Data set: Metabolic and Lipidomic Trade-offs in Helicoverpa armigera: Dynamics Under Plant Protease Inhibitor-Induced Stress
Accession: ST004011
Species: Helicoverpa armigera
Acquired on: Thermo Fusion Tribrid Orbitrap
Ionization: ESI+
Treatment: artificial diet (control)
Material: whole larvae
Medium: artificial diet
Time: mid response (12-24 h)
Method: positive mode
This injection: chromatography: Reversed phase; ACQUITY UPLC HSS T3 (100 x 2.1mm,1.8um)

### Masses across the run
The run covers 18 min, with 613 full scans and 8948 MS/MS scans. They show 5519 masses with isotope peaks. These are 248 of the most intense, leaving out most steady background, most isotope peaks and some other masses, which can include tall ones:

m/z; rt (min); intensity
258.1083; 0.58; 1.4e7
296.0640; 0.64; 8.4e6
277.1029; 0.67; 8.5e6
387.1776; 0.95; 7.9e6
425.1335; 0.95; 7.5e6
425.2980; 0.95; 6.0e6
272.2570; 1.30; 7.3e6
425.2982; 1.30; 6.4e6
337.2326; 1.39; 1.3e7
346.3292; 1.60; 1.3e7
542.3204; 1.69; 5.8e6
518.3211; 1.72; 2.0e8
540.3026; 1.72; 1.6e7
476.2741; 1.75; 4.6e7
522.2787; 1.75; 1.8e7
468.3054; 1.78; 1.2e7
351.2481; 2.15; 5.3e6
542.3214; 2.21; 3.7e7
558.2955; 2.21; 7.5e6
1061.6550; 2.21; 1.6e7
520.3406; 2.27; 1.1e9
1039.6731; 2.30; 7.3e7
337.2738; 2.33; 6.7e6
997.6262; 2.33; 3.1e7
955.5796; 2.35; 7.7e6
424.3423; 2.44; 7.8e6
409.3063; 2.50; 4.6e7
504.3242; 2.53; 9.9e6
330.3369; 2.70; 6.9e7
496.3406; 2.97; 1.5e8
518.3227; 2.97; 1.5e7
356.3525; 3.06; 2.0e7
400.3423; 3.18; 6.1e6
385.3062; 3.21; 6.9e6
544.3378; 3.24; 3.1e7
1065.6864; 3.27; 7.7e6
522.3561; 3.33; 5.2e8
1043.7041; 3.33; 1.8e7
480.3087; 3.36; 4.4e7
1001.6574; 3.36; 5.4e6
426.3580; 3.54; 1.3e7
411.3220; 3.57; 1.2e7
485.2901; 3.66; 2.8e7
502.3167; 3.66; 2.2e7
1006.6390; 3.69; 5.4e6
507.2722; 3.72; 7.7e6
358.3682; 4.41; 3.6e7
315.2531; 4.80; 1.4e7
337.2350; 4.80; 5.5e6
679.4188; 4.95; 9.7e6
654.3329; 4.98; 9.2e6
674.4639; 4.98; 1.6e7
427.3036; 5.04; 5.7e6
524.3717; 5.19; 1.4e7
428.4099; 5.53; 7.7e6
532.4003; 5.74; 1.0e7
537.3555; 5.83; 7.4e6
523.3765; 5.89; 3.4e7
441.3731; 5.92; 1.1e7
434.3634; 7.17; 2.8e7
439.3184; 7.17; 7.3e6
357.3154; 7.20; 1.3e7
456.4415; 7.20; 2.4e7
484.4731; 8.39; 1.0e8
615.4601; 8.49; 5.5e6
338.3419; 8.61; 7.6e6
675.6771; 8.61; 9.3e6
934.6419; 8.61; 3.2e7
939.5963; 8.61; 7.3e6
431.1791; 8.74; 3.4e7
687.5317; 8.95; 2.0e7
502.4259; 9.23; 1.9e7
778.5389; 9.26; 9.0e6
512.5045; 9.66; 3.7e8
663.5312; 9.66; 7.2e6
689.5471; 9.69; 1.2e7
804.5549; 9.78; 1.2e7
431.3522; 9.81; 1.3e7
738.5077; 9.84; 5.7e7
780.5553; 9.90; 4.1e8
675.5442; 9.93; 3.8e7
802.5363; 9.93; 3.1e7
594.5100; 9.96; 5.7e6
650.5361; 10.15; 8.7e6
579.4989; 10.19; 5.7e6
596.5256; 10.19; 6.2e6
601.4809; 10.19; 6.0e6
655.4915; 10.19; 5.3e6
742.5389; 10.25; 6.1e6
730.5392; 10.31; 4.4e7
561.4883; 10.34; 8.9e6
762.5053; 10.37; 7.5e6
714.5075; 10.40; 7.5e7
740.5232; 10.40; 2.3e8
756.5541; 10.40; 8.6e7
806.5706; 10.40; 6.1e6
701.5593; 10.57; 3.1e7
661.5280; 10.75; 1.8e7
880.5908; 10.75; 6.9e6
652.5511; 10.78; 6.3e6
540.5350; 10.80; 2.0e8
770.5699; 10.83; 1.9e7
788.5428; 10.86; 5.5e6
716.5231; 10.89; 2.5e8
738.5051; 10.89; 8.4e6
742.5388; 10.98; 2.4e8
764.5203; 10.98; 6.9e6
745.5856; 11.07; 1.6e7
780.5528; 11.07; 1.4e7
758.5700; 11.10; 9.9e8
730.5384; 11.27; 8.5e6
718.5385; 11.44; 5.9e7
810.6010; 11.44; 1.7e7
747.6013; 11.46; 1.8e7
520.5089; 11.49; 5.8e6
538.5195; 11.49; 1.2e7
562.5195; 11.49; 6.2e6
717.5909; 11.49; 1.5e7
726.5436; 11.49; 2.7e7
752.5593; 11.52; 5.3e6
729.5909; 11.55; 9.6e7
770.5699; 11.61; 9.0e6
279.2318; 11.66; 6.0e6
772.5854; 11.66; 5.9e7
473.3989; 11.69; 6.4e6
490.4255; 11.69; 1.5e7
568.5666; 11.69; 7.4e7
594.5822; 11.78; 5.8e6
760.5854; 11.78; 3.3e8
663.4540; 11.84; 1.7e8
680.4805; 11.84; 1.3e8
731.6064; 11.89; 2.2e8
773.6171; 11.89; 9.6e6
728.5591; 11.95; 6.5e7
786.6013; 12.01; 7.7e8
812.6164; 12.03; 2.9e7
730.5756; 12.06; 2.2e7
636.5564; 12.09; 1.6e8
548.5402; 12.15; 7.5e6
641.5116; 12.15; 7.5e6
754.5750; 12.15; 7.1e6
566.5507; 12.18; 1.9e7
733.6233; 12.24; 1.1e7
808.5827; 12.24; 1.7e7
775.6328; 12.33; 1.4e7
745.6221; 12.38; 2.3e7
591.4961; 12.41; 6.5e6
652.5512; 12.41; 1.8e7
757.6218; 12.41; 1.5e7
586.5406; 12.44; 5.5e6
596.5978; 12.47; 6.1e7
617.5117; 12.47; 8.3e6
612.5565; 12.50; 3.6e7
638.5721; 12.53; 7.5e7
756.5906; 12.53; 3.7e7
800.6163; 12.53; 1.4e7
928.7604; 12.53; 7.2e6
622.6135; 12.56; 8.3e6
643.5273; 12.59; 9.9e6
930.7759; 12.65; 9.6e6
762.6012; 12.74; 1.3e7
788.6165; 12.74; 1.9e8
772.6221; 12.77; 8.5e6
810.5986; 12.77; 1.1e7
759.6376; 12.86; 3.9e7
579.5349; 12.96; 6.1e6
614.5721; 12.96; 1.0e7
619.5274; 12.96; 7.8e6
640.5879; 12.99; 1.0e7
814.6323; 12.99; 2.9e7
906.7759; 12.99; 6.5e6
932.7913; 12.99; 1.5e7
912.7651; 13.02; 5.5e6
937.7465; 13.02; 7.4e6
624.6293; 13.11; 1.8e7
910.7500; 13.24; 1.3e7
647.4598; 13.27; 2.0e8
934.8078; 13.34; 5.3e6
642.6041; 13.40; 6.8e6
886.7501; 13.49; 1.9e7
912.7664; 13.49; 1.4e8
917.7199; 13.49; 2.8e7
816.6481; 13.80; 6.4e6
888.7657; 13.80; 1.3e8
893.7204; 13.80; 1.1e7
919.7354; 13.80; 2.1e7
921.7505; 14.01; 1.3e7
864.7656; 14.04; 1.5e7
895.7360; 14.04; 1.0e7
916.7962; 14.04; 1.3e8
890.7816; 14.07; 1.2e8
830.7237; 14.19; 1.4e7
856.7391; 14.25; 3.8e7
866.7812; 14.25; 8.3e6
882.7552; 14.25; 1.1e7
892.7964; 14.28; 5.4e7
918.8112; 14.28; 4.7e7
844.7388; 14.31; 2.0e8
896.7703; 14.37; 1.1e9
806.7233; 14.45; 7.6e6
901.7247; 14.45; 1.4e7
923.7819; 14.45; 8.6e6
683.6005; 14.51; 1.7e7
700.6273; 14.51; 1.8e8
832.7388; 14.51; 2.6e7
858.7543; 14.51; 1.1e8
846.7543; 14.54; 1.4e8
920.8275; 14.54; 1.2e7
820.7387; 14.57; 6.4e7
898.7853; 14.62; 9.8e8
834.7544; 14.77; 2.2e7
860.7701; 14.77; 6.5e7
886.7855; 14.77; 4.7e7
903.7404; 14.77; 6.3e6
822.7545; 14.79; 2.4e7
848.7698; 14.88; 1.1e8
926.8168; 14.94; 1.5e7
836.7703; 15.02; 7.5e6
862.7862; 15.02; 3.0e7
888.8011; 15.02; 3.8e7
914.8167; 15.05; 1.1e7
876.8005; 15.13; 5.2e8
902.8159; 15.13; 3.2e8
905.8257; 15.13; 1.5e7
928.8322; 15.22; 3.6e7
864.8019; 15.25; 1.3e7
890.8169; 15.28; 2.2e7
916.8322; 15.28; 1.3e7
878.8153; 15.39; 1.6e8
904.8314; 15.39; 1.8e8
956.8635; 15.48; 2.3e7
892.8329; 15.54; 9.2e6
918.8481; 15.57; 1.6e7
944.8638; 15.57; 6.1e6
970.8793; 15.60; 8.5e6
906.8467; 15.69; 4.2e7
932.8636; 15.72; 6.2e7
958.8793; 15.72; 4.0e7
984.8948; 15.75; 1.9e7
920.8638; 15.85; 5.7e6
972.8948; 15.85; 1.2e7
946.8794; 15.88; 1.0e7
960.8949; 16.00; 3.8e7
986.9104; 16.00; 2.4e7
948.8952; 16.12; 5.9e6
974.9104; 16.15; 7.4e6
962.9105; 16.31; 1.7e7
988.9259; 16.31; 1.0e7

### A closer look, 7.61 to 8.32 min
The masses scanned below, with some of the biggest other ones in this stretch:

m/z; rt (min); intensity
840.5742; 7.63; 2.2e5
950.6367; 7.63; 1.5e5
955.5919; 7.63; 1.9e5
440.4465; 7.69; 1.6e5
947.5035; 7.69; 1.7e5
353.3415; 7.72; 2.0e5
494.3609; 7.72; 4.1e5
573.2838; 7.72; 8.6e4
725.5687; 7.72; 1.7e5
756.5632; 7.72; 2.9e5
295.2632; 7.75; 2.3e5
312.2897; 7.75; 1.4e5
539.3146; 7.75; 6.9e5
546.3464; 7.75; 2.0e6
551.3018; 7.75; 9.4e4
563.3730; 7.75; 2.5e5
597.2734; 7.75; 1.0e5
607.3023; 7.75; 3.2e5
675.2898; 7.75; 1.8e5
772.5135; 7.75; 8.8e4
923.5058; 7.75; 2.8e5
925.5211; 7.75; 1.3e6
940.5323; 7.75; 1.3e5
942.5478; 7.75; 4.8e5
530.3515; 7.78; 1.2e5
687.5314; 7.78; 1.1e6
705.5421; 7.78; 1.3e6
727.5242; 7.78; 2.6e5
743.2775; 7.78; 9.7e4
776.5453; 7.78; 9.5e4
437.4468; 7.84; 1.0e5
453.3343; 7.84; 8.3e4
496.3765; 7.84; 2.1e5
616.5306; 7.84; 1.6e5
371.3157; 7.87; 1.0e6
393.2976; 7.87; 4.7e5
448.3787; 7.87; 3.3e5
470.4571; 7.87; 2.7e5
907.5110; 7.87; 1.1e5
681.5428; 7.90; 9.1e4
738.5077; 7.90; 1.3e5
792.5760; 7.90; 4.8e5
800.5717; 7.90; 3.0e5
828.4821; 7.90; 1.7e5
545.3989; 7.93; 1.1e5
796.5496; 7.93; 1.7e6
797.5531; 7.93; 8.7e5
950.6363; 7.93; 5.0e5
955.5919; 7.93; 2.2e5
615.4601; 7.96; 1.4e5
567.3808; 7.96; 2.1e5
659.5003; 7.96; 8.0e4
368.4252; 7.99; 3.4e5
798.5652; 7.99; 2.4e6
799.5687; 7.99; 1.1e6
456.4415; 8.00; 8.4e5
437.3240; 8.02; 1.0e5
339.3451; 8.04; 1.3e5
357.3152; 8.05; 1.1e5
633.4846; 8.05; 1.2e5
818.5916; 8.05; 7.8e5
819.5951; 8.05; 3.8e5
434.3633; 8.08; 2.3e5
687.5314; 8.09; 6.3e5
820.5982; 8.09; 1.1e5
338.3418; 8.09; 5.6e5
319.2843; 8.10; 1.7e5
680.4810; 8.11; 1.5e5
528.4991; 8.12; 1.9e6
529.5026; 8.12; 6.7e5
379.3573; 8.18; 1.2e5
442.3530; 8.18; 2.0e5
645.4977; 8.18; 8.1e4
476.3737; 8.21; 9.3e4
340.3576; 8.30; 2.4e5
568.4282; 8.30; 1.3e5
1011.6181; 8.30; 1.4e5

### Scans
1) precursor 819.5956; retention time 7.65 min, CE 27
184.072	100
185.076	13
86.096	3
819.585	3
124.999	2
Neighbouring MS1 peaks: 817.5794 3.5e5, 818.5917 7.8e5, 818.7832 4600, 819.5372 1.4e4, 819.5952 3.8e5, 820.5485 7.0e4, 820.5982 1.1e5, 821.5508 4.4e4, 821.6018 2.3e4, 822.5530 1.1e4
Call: Likely the lipid PC 36:2;O2 (C44H84NO10P, [M+H]+). The selected precursor is its M+1 isotope peak.

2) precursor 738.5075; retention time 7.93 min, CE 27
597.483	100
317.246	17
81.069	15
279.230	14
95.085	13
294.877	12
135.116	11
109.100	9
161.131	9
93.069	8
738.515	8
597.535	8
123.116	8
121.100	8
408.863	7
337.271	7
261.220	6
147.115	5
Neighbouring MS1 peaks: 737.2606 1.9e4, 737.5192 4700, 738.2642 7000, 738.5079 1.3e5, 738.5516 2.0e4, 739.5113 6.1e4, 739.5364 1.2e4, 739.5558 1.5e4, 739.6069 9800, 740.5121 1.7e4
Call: Lipid: PE 36:5 (C41H72NO8P, [M+H]+). Only the total of carbons and double bonds is known.
Annotated peaks:
- m/z 337.271 C21H37O3+
- m/z 317.246 C21H33O2+
- m/z 279.230 C18H31O2+
- m/z 261.220 C18H29O+
- m/z 161.131 C12H17+
- m/z 147.115 C11H15+
- m/z 135.116 C10H15+
- m/z 123.116 C9H15+
- m/z 121.100 C9H13+
- m/z 109.100 C8H13+
- m/z 95.085 C7H11+
- m/z 93.069 C7H9+
- m/z 81.069 C6H9+

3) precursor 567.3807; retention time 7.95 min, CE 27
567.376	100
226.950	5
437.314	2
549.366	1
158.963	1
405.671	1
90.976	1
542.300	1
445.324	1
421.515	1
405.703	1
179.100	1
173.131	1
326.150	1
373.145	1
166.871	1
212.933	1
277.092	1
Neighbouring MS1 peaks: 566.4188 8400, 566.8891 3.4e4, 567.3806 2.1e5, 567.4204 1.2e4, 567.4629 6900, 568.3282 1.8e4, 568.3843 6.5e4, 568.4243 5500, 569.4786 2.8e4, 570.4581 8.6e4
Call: Ion formula C29H56N2NaO5S+; adduct and structure open. Another ion of the same compound would help confirm this.

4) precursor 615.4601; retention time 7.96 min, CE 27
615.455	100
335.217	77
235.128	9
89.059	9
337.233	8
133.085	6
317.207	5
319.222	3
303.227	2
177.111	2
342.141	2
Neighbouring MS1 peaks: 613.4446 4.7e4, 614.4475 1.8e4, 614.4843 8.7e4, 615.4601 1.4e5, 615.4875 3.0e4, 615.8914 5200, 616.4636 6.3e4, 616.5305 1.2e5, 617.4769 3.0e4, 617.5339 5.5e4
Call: Likely formula C36H64O6 ([M+Na]+, ion C36H64NaO6+). Likely class: Fatty Acyls.
Annotated peaks:
- m/z 615.455 C36H64NaO6+ precursor
- m/z 337.233 C18H34NaO4+
- m/z 335.217 C18H32NaO4+
- m/z 317.207 C18H30NaO3+
- m/z 235.128 C12H20NaO3+

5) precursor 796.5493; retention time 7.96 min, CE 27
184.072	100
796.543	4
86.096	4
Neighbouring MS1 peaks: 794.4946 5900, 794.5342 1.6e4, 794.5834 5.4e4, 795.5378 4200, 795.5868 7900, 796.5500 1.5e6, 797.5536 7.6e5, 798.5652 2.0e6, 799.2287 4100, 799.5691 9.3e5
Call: Likely formula C44H78NO9P ([M+H]+, ion C44H79NO9P+). Likely class: Glycerophospholipids.
Annotated peaks:
- m/z 796.543 C44H79NO9P+ precursor
- m/z 184.072 C5H15NO4P+

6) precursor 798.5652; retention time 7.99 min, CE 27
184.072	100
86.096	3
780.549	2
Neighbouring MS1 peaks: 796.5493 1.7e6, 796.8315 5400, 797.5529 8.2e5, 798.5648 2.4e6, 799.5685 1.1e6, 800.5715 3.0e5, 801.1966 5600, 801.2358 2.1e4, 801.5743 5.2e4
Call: Lipid PC 36:4;O (C44H80NO9P, [M+H]+); chains and positions are not fixed.
Annotated peaks:
- m/z 184.072 C5H15NO4P+

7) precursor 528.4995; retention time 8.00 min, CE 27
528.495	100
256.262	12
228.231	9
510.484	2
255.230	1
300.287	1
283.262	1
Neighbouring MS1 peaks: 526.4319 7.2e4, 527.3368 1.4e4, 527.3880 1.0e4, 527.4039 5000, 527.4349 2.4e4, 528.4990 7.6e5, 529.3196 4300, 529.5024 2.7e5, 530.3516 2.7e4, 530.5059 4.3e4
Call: Ion formula C32H66NO4+; adduct and structure open. Likely class: Sphingolipids.
Annotated peaks:
- m/z 528.495 C32H66NO4+ precursor
- m/z 510.484 C32H64NO3+ loss of H2O
- m/z 300.287 C18H38NO2+
- m/z 283.262 C18H35O2+
- m/z 256.262 C16H34NO+
- m/z 255.230 C16H31O2+
- m/z 228.231 C14H30NO+

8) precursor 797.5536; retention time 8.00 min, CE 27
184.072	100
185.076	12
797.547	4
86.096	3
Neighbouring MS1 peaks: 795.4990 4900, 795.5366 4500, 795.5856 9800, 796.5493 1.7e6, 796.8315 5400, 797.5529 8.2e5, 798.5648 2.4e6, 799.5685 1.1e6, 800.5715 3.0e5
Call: Likely the lipid PC 36:5;O (C44H78NO9P, [M+H]+). The selected precursor is its M+1 isotope peak.

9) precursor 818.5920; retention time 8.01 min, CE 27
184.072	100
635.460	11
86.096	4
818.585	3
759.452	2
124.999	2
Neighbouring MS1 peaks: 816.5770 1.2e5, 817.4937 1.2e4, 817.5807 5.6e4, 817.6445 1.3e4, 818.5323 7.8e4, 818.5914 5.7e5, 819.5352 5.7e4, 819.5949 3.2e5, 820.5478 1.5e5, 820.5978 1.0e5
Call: Likely the lipid PC 36:2;O2 (C44H84NO10P, [M+H]+).
Annotated peaks:
- m/z 818.585 C44H85NO10P+ precursor
- m/z 635.460 C34H68O8P+
- m/z 184.072 C5H15NO4P+

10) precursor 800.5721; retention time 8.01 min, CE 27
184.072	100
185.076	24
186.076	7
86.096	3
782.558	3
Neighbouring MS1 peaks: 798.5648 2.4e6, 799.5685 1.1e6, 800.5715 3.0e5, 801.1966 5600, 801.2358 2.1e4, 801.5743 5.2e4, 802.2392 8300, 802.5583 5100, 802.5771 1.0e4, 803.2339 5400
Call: Tentatively the lipid PC 36:4;O (C44H80NO9P, [M+H]+). The selected precursor is its M+2 isotope peak.

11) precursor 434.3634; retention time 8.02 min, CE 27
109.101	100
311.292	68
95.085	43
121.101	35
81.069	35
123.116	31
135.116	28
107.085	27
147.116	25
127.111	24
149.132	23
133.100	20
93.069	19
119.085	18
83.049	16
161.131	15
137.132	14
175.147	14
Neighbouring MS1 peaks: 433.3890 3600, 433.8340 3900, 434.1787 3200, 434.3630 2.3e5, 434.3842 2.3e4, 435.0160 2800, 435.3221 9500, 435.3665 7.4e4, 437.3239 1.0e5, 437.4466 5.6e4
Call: Likely formula C27H44O3 ([M+NH4]+, ion C27H48NO3+). Likely class: Prenol lipids.
Annotated peaks:
- m/z 311.292 C20H39O2+
- m/z 175.147 C13H19+
- m/z 161.131 C12H17+
- m/z 149.132 C11H17+
- m/z 147.116 C11H15+
- m/z 137.132 C10H17+
- m/z 135.116 C10H15+
- m/z 133.100 C10H13+
- m/z 127.111 C8H15O+
- m/z 123.116 C9H15+
- m/z 121.101 C9H13+
- m/z 119.085 C9H11+
- m/z 109.101 C8H13+
- m/z 107.085 C8H11+
- m/z 95.085 C7H11+
- m/z 93.069 C7H9+
- m/z 83.049 C5H7O+
- m/z 81.069 C6H9+
Candidates for C27H44O3 [M+NH4]+, with the chance of each:
- Secalciferol, C=C1CCC(O)CC1=CC=C1CCCC2(C)C1CCC2C(C)CCC(O)C(C)(C)O: 0.11
- other: 0.89

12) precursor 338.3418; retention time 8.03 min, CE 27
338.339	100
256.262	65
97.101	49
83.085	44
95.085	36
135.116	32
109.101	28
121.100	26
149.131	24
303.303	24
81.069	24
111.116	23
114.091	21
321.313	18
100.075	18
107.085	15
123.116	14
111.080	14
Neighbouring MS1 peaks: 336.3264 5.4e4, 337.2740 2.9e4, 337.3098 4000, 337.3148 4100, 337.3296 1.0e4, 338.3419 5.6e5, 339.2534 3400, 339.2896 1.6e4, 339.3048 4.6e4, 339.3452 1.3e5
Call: Ion formula C22H44NO+; adduct and structure open. May be an in-source fragment.
Annotated peaks:
- m/z 338.339 C22H44NO+ precursor
- m/z 321.313 C22H41O+ loss of NH3
- m/z 303.303 C22H39+ loss of H2O + NH3
- m/z 256.262 C16H34NO+ loss of C6H10
- m/z 149.131 C11H17+
- m/z 135.116 C10H15+
- m/z 123.116 C9H15+
- m/z 121.100 C9H13+
- m/z 114.091 C6H12NO+
- m/z 111.116 C8H15+
- m/z 111.080 C7H11O+
- m/z 109.101 C8H13+
- m/z 107.085 C8H11+
- m/z 100.075 C5H10NO+
- m/z 97.101 C7H13+
- m/z 95.085 C7H11+
- m/z 83.085 C6H11+
- m/z 81.069 C6H9+

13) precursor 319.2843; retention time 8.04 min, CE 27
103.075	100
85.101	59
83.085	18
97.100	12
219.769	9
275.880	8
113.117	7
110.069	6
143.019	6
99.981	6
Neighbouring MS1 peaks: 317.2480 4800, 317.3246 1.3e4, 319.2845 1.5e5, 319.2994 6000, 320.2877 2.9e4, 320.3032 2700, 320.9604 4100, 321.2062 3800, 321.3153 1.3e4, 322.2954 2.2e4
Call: Likely formula C18H38O4 ([M+H]+, ion C18H39O4+). Likely class: Organooxygen compounds.
Annotated peaks:
- m/z 103.075 C5H11O2+
- m/z 97.100 C7H13+
- m/z 85.101 C6H13+
- m/z 83.085 C6H11+
Candidates for C18H38O4 [M+H]+, with the chance of each:
- 1-[2-[2-(2-methoxyethoxy)ethoxy]ethoxy]undecane, CCCCCCCCCCCOCCOCCOCCOC: 0.11
- other: 0.89

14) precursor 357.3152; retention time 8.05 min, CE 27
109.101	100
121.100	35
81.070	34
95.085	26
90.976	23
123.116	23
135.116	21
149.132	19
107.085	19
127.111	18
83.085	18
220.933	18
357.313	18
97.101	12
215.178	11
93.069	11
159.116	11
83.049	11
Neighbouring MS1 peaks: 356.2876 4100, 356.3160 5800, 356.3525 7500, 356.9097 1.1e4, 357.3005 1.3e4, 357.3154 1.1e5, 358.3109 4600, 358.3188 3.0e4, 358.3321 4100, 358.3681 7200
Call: Likely formula C25H40O ([M+H]+, ion C25H41O+).
Annotated peaks:
- m/z 357.313 C25H41O+ precursor
- m/z 215.178 C16H23+
- m/z 159.116 C12H15+
- m/z 149.132 C11H17+
- m/z 135.116 C10H15+
- m/z 127.111 C8H15O+
- m/z 123.116 C9H15+
- m/z 121.100 C9H13+
- m/z 109.101 C8H13+
- m/z 107.085 C8H11+
- m/z 97.101 C7H13+
- m/z 95.085 C7H11+
- m/z 93.069 C7H9+
- m/z 83.085 C6H11+
- m/z 83.049 C5H7O+
- m/z 81.070 C6H9+

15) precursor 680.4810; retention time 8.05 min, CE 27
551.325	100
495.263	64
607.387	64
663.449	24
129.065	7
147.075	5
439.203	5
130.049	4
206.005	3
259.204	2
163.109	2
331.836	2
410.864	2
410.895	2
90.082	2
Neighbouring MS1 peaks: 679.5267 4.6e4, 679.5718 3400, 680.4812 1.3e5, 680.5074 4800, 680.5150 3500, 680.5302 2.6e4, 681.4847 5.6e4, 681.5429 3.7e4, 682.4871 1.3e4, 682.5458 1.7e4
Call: Likely Tris(2,4-di-tert-butylphenyl)phosphate, CC(C)(C)c1ccc(OP(=O)(Oc2ccc(C(C)(C)C)cc2C(C)(C)C)Oc2ccc(C(C)(C)C)cc2C(C)(C)C)c(C(C)(C)C)c1 or a close isomer (C42H63O4P, [M+NH4]+). Likely class: Organic phosphoric acids and derivatives.
Annotated peaks:
- m/z 663.449 C42H64O4P+ loss of NH3
- m/z 607.387 C38H56O4P+ loss of C4H11N
- m/z 551.325 C34H48O4P+
- m/z 495.263 C30H40O4P+
Candidates for C42H63O4P [M+NH4]+, with the chance of each:
- Tris(2,4-di-tert-butylphenyl)phosphate, CC(C)(C)c1ccc(OP(=O)(Oc2ccc(C(C)(C)C)cc2C(C)(C)C)Oc2ccc(C(C)(C)C)cc2C(C)(C)C)c(C(C)(C)C)c1: 0.35
- tris(3,5-ditert-butylphenyl) phosphate, CC(C)(C)c1cc(OP(=O)(Oc2cc(C(C)(C)C)cc(C(C)(C)C)c2)Oc2cc(C(C)(C)C)cc(C(C)(C)C)c2)cc(C(C)(C)C)c1: 0.04
- other: 0.61

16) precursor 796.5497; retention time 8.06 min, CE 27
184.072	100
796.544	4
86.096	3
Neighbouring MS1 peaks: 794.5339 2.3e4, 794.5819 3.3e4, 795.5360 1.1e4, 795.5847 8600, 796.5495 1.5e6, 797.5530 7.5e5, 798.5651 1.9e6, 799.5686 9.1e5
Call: Likely formula C44H78NO9P ([M+H]+, ion C44H79NO9P+). Likely class: Glycerophospholipids.
Annotated peaks:
- m/z 796.544 C44H79NO9P+ precursor
- m/z 184.072 C5H15NO4P+

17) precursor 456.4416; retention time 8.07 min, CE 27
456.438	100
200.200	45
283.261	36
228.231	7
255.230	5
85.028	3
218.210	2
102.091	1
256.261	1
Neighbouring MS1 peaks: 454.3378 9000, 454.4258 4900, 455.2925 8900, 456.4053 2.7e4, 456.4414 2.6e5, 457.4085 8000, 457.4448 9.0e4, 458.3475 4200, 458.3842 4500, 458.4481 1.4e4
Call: Formula C28H57NO3 ([M+H]+), rings plus double bonds: 1. No structure assigned.
Annotated peaks:
- m/z 456.438 C28H58NO3+ precursor
- m/z 283.261 C18H35O2+
- m/z 255.230 C16H31O2+
- m/z 228.231 C14H30NO+
- m/z 218.210 C12H28NO2+
- m/z 200.200 C12H26NO+
- m/z 85.028 C4H5O2+

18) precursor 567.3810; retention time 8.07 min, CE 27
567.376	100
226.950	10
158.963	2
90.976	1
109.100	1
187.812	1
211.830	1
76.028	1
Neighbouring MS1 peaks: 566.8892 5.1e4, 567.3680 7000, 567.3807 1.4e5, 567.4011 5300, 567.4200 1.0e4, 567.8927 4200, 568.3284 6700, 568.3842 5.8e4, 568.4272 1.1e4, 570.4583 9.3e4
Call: Ion formula C29H56N2NaO5S+; adduct and structure open. Another ion of the same compound would help confirm this.

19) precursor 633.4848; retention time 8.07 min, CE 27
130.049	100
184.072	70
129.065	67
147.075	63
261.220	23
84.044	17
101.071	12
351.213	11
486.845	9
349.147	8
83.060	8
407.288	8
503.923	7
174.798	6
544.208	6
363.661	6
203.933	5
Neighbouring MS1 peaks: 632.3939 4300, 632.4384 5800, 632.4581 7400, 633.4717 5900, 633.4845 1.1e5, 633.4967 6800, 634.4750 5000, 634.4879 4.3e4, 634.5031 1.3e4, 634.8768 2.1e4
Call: Fragments with one fitting formula: 147.075 C5H11N2O3+, 130.049 C5H8NO3+, 129.065 C5H9N2O2+, 101.071 C4H9N2O+, 84.044 C4H6NO+, 83.060 C4H7N2+. Formula: undetermined. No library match.

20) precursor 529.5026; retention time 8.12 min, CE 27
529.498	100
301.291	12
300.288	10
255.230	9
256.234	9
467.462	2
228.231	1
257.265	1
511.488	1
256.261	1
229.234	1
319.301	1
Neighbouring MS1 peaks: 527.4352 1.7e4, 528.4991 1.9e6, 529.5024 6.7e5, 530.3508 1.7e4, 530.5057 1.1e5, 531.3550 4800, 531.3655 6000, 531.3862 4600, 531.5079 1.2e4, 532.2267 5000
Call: Ion formula C32H66NO4+; adduct and structure open. The selected precursor is its M+1 isotope peak.

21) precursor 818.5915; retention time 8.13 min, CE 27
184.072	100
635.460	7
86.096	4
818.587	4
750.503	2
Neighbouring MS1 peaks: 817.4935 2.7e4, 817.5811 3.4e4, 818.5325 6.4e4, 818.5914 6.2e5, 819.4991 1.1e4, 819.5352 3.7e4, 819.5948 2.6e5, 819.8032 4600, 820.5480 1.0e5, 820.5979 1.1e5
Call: Likely the lipid PC 36:2;O2 (C44H84NO10P, [M+H]+).
Annotated peaks:
- m/z 818.587 C44H85NO10P+ precursor
- m/z 635.460 C34H68O8P+
- m/z 184.072 C5H15NO4P+

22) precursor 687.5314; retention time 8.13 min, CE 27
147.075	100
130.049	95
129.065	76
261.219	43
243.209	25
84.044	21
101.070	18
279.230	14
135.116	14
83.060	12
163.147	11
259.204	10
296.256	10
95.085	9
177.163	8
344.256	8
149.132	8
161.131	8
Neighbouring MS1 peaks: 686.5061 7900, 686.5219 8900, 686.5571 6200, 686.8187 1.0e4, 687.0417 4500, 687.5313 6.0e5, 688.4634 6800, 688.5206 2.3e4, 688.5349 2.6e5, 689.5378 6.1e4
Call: [M+H]+ of C41H70N2O6; a weak lead is CCCCCC=CCC=CCCCCCCCC(=O)OC(C)CCCC=CCC=CCCCCCCCC(=O)NC(CCC(N)=O)C(=O)O or something close to it. Likely class: Carboxylic acids and derivatives.
Annotated peaks:
- m/z 344.256 C22H34NO2+
- m/z 296.256 C18H34NO2+
- m/z 279.230 C18H31O2+
- m/z 261.219 C18H29O+
- m/z 259.204 C18H27O+
- m/z 243.209 C18H27+
- m/z 177.163 C13H21+
- m/z 163.147 C12H19+
- m/z 161.131 C12H17+
- m/z 149.132 C11H17+
- m/z 147.075 C5H11N2O3+
- m/z 135.116 C10H15+
- m/z 130.049 C5H8NO3+
- m/z 129.065 C5H9N2O2+
- m/z 101.070 C4H9N2O+
- m/z 95.085 C7H11+
- m/z 84.044 C4H6NO+
- m/z 83.060 C4H7N2+
Candidates for C41H70N2O6 [M+H]+, with the chance of each:
- CCCCCC=CCC=CCCCCCCCC(=O)OC(C)CCCC=CCC=CCCCCCCCC(=O)NC(CCC(N)=O)C(=O)O: 0.24
- CCCCCC=CCC=CCCCCCCCC(=O)OC(C=CCC=CCCCCC)CCCCCCC(=O)NC(CCC(N)=O)C(=O)O (in silico): 0.04
- other: 0.72

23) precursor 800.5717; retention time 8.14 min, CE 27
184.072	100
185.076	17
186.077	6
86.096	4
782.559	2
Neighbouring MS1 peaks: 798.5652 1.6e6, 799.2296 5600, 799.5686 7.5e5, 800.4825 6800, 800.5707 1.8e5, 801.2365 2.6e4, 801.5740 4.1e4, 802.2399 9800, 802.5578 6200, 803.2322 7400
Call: Likely the lipid PC 36:4;O (C44H80NO9P, [M+H]+). The selected precursor is its M+2 isotope peak.

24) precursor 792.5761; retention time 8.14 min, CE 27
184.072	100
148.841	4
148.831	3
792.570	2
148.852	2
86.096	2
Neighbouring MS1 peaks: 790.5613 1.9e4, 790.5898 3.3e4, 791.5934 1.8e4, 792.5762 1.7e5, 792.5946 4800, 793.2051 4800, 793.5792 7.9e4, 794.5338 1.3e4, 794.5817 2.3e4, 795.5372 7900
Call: Tentatively the lipid PC 34:1;O2 (C42H82NO10P, [M+H]+). This scan alone may not settle the call.
Annotated peaks:
- m/z 792.570 C42H83NO10P+ precursor
- m/z 184.072 C5H15NO4P+

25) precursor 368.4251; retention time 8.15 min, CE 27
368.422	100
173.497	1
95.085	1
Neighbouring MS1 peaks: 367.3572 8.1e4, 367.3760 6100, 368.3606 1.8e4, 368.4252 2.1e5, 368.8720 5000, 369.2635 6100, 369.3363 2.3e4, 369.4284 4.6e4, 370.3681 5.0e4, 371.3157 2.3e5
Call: Tentative composition C25H54N+. This scan alone may not settle the call.

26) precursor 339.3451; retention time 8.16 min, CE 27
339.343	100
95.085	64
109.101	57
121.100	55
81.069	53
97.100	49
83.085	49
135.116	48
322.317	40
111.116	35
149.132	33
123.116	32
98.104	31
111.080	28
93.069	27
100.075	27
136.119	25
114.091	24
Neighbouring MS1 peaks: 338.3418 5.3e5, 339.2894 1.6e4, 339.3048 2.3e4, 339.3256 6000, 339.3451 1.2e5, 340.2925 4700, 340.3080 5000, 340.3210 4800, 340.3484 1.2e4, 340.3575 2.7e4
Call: Tentatively the lipid FA 22:1 amide (C22H43NO, [M+H]+). The selected precursor is its M+1 isotope peak.

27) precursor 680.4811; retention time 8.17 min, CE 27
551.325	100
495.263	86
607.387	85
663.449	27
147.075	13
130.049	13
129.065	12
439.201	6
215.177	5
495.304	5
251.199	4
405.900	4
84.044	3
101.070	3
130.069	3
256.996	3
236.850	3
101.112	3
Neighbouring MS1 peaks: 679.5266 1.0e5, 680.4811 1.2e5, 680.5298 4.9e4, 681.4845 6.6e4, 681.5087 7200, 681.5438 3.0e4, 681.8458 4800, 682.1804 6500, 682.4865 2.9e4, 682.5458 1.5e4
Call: Likely Tris(2,4-di-tert-butylphenyl)phosphate, CC(C)(C)c1ccc(OP(=O)(Oc2ccc(C(C)(C)C)cc2C(C)(C)C)Oc2ccc(C(C)(C)C)cc2C(C)(C)C)c(C(C)(C)C)c1 or a close isomer (C42H63O4P, [M+NH4]+). Likely class: Organic phosphoric acids and derivatives.
Annotated peaks:
- m/z 663.449 C42H64O4P+ loss of NH3
- m/z 607.387 C38H56O4P+ loss of C4H11N
- m/z 551.325 C34H48O4P+
- m/z 495.263 C30H40O4P+
- m/z 439.201 C26H32O4P+
- m/z 215.177 C16H23+
Candidates for C42H63O4P [M+NH4]+, with the chance of each:
- Tris(2,4-di-tert-butylphenyl)phosphate, CC(C)(C)c1ccc(OP(=O)(Oc2ccc(C(C)(C)C)cc2C(C)(C)C)Oc2ccc(C(C)(C)C)cc2C(C)(C)C)c(C(C)(C)C)c1: 0.34
- tris(3,5-ditert-butylphenyl) phosphate, CC(C)(C)c1cc(OP(=O)(Oc2cc(C(C)(C)C)cc(C(C)(C)C)c2)Oc2cc(C(C)(C)C)cc(C(C)(C)C)c2)cc(C(C)(C)C)c1: 0.04
- other: 0.62

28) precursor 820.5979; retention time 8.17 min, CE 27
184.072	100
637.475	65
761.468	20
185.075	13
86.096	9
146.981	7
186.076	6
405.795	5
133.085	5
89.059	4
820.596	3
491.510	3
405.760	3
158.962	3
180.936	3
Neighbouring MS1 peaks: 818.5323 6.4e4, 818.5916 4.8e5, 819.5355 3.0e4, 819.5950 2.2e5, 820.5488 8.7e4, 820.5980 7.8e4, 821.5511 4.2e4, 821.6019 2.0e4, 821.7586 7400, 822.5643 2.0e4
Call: Tentatively the lipid PC 36:2;O2 (C44H84NO10P, [M+H]+). The selected precursor is its M+2 isotope peak. The spectrum may be mixed.

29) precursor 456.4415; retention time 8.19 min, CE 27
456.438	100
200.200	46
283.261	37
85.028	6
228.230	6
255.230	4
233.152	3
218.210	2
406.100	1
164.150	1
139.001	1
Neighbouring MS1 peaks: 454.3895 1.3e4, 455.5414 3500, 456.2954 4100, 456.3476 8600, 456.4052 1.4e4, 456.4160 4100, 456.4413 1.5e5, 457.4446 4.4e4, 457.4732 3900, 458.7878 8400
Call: Tentative composition C28H58NO3+. This scan alone may not settle the call.
Annotated peaks:
- m/z 456.438 C28H58NO3+ precursor
- m/z 283.261 C18H35O2+
- m/z 255.230 C16H31O2+
- m/z 228.230 C14H30NO+
- m/z 200.200 C12H26NO+
- m/z 85.028 C4H5O2+
Candidates for C28H57NO3 [M+H]+, with the chance of each:
- 8-(4-hydroxybutylamino)octyl 2-hexyldecanoate, CCCCCCCCC(CCCCCC)C(=O)OCCCCCCCCNCCCCO: 0.07
- 6-(6-hydroxyhexylamino)hexyl 2-hexyldecanoate, CCCCCCCCC(CCCCCC)C(=O)OCCCCCCNCCCCCCO: 0.04
- 7-(5-hydroxypentylamino)heptyl 2-hexyldecanoate, CCCCCCCCC(CCCCCC)C(=O)OCCCCCCCNCCCCCO: 0.04
- other: 0.85

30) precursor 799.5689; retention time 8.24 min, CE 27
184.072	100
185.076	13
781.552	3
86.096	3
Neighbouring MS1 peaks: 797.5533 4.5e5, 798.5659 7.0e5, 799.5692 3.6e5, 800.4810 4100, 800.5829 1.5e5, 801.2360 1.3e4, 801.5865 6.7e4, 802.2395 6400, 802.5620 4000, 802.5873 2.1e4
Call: Likely the lipid PC 36:4;O (C44H80NO9P, [M+H]+). The selected precursor is its M+1 isotope peak.

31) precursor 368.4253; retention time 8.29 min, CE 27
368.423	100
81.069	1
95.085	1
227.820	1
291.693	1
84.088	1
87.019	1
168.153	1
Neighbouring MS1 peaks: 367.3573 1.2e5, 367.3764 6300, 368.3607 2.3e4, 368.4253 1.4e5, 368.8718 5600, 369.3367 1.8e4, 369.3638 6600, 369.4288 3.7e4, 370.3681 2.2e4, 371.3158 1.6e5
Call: Tentative composition C25H54N+.

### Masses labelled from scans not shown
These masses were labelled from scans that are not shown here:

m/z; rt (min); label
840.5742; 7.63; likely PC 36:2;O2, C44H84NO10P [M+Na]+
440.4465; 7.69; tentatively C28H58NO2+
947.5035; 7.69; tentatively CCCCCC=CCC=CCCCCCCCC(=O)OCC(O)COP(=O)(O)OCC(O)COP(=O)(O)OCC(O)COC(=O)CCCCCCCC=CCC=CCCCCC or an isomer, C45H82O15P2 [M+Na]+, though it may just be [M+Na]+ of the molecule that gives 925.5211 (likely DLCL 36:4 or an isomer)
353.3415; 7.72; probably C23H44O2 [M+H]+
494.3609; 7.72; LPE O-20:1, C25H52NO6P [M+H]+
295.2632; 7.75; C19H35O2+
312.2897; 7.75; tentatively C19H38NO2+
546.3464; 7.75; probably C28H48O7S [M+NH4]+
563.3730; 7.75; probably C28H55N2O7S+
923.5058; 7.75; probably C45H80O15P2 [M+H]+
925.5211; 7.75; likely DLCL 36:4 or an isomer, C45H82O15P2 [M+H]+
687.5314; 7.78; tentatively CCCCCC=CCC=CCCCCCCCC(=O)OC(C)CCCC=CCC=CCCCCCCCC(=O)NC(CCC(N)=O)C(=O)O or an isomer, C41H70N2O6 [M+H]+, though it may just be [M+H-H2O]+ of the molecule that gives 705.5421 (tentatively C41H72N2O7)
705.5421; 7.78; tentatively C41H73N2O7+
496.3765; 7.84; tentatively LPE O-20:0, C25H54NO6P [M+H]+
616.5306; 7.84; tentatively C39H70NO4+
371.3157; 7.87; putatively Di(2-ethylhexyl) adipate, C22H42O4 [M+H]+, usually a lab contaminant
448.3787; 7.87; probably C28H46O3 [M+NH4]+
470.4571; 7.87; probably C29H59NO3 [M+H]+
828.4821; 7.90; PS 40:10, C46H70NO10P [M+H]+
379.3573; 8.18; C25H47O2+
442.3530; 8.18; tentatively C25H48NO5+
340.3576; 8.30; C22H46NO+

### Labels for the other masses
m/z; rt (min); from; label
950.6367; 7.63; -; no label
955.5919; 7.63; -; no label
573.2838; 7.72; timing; probably [M+2Na-H]+ of the molecule that gives 546.3464 (C28H48O7S)
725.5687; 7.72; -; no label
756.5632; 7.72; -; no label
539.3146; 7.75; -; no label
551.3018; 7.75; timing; probably [M+Na]+ of the molecule that gives 546.3464 (C28H48O7S)
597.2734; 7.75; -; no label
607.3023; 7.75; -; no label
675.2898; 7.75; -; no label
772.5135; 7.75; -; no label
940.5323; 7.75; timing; probably [M+NH4]+ of the molecule that gives 923.5058 (C45H80O15P2)
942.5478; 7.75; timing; probably [M+NH4]+ of the molecule that gives 925.5211 (likely DLCL 36:4 or an isomer)
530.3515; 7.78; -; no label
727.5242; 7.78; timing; probably [M+Na]+ of the molecule that gives 705.5421 (tentatively C41H72N2O7)
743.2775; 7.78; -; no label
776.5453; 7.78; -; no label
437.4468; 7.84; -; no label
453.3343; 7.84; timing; probably [M+Na]+ of the molecule that gives 448.3787 (C28H46O3)
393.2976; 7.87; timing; probably [M+Na]+ of the molecule that gives 371.3157 (putatively Di(2-ethylhexyl) adipate), usually a lab contaminant
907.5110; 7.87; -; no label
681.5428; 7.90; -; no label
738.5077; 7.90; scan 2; PE 36:5, C41H72NO8P [M+H]+
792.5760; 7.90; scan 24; tentatively PC 34:1;O2, C42H82NO10P [M+H]+
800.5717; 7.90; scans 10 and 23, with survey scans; probably an isotope peak of 798.5652
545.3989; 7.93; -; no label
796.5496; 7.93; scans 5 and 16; probably C44H78NO9P [M+H]+
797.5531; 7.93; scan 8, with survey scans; probably an isotope peak of 796.5496
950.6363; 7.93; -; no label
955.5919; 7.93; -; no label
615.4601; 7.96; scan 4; probably C36H64O6 [M+Na]+
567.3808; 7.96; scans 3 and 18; probably C29H56N2NaO5S+
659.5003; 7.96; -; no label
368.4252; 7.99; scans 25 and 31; tentatively C25H54N+
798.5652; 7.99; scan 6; PC 36:4;O, C44H80NO9P [M+H]+
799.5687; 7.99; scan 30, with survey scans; probably an isotope peak of 798.5652
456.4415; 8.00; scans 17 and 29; probably C28H57NO3 [M+H]+
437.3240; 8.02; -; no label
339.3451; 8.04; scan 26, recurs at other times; perhaps an isotope peak of C22H44NO+ (perhaps background, or a peak's tail)
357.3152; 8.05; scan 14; probably C25H40O [M+H]+
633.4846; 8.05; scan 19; no label
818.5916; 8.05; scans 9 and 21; likely PC 36:2;O2, C44H84NO10P [M+H]+
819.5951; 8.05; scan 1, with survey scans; probably an isotope peak of 818.5916
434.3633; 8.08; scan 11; probably C27H44O3 [M+NH4]+
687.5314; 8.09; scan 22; tentatively CCCCCC=CCC=CCCCCCCCC(=O)OC(C)CCCC=CCC=CCCCCCCCC(=O)NC(CCC(N)=O)C(=O)O or an isomer, C41H70N2O6 [M+H]+
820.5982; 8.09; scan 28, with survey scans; probably an isotope peak of 818.5916
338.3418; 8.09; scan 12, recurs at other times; C22H44NO+ (perhaps background, or a peak's tail)
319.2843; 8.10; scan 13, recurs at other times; probably C18H38O4 [M+H]+ (perhaps background, or a peak's tail)
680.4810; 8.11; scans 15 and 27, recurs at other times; likely Tris(2,4-di-tert-butylphenyl)phosphate or an isomer, C42H63O4P [M+NH4]+, usually a lab contaminant (perhaps background, or a peak's tail)
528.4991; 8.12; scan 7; C32H66NO4+
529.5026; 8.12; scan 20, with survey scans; probably an isotope peak of 528.4991
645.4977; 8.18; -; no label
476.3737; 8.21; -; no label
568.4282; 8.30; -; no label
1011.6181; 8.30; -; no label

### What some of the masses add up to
- At 7.75 min, 2 masses probably come from one molecule, likely DLCL 36:4 or an isomer (C45H82O15P2): 925.5211 [M+H]+ and 942.5478 [M+NH4]+.
- At 7.75 min, 3 masses probably come from one molecule, C28H48O7S: 546.3464 [M+NH4]+, 551.3018 [M+Na]+ and 573.2838 [M+2Na-H]+.
- At 7.75 min, 2 masses probably come from one molecule, C45H80O15P2: 923.5058 [M+H]+ and 940.5323 [M+NH4]+.
- At 7.78 min, 2 masses probably come from one molecule, C41H72N2O7: 705.5421 [M+H]+ and 727.5242 [M+Na]+.
- At 7.87 min, 2 masses probably come from one molecule, putatively Di(2-ethylhexyl) adipate (C22H42O4), usually a lab contaminant: 371.3157 [M+H]+ and 393.2976 [M+Na]+.
- At 7.87 min, 2 masses probably come from one molecule, C28H46O3: 448.3787 [M+NH4]+ and 453.3343 [M+Na]+.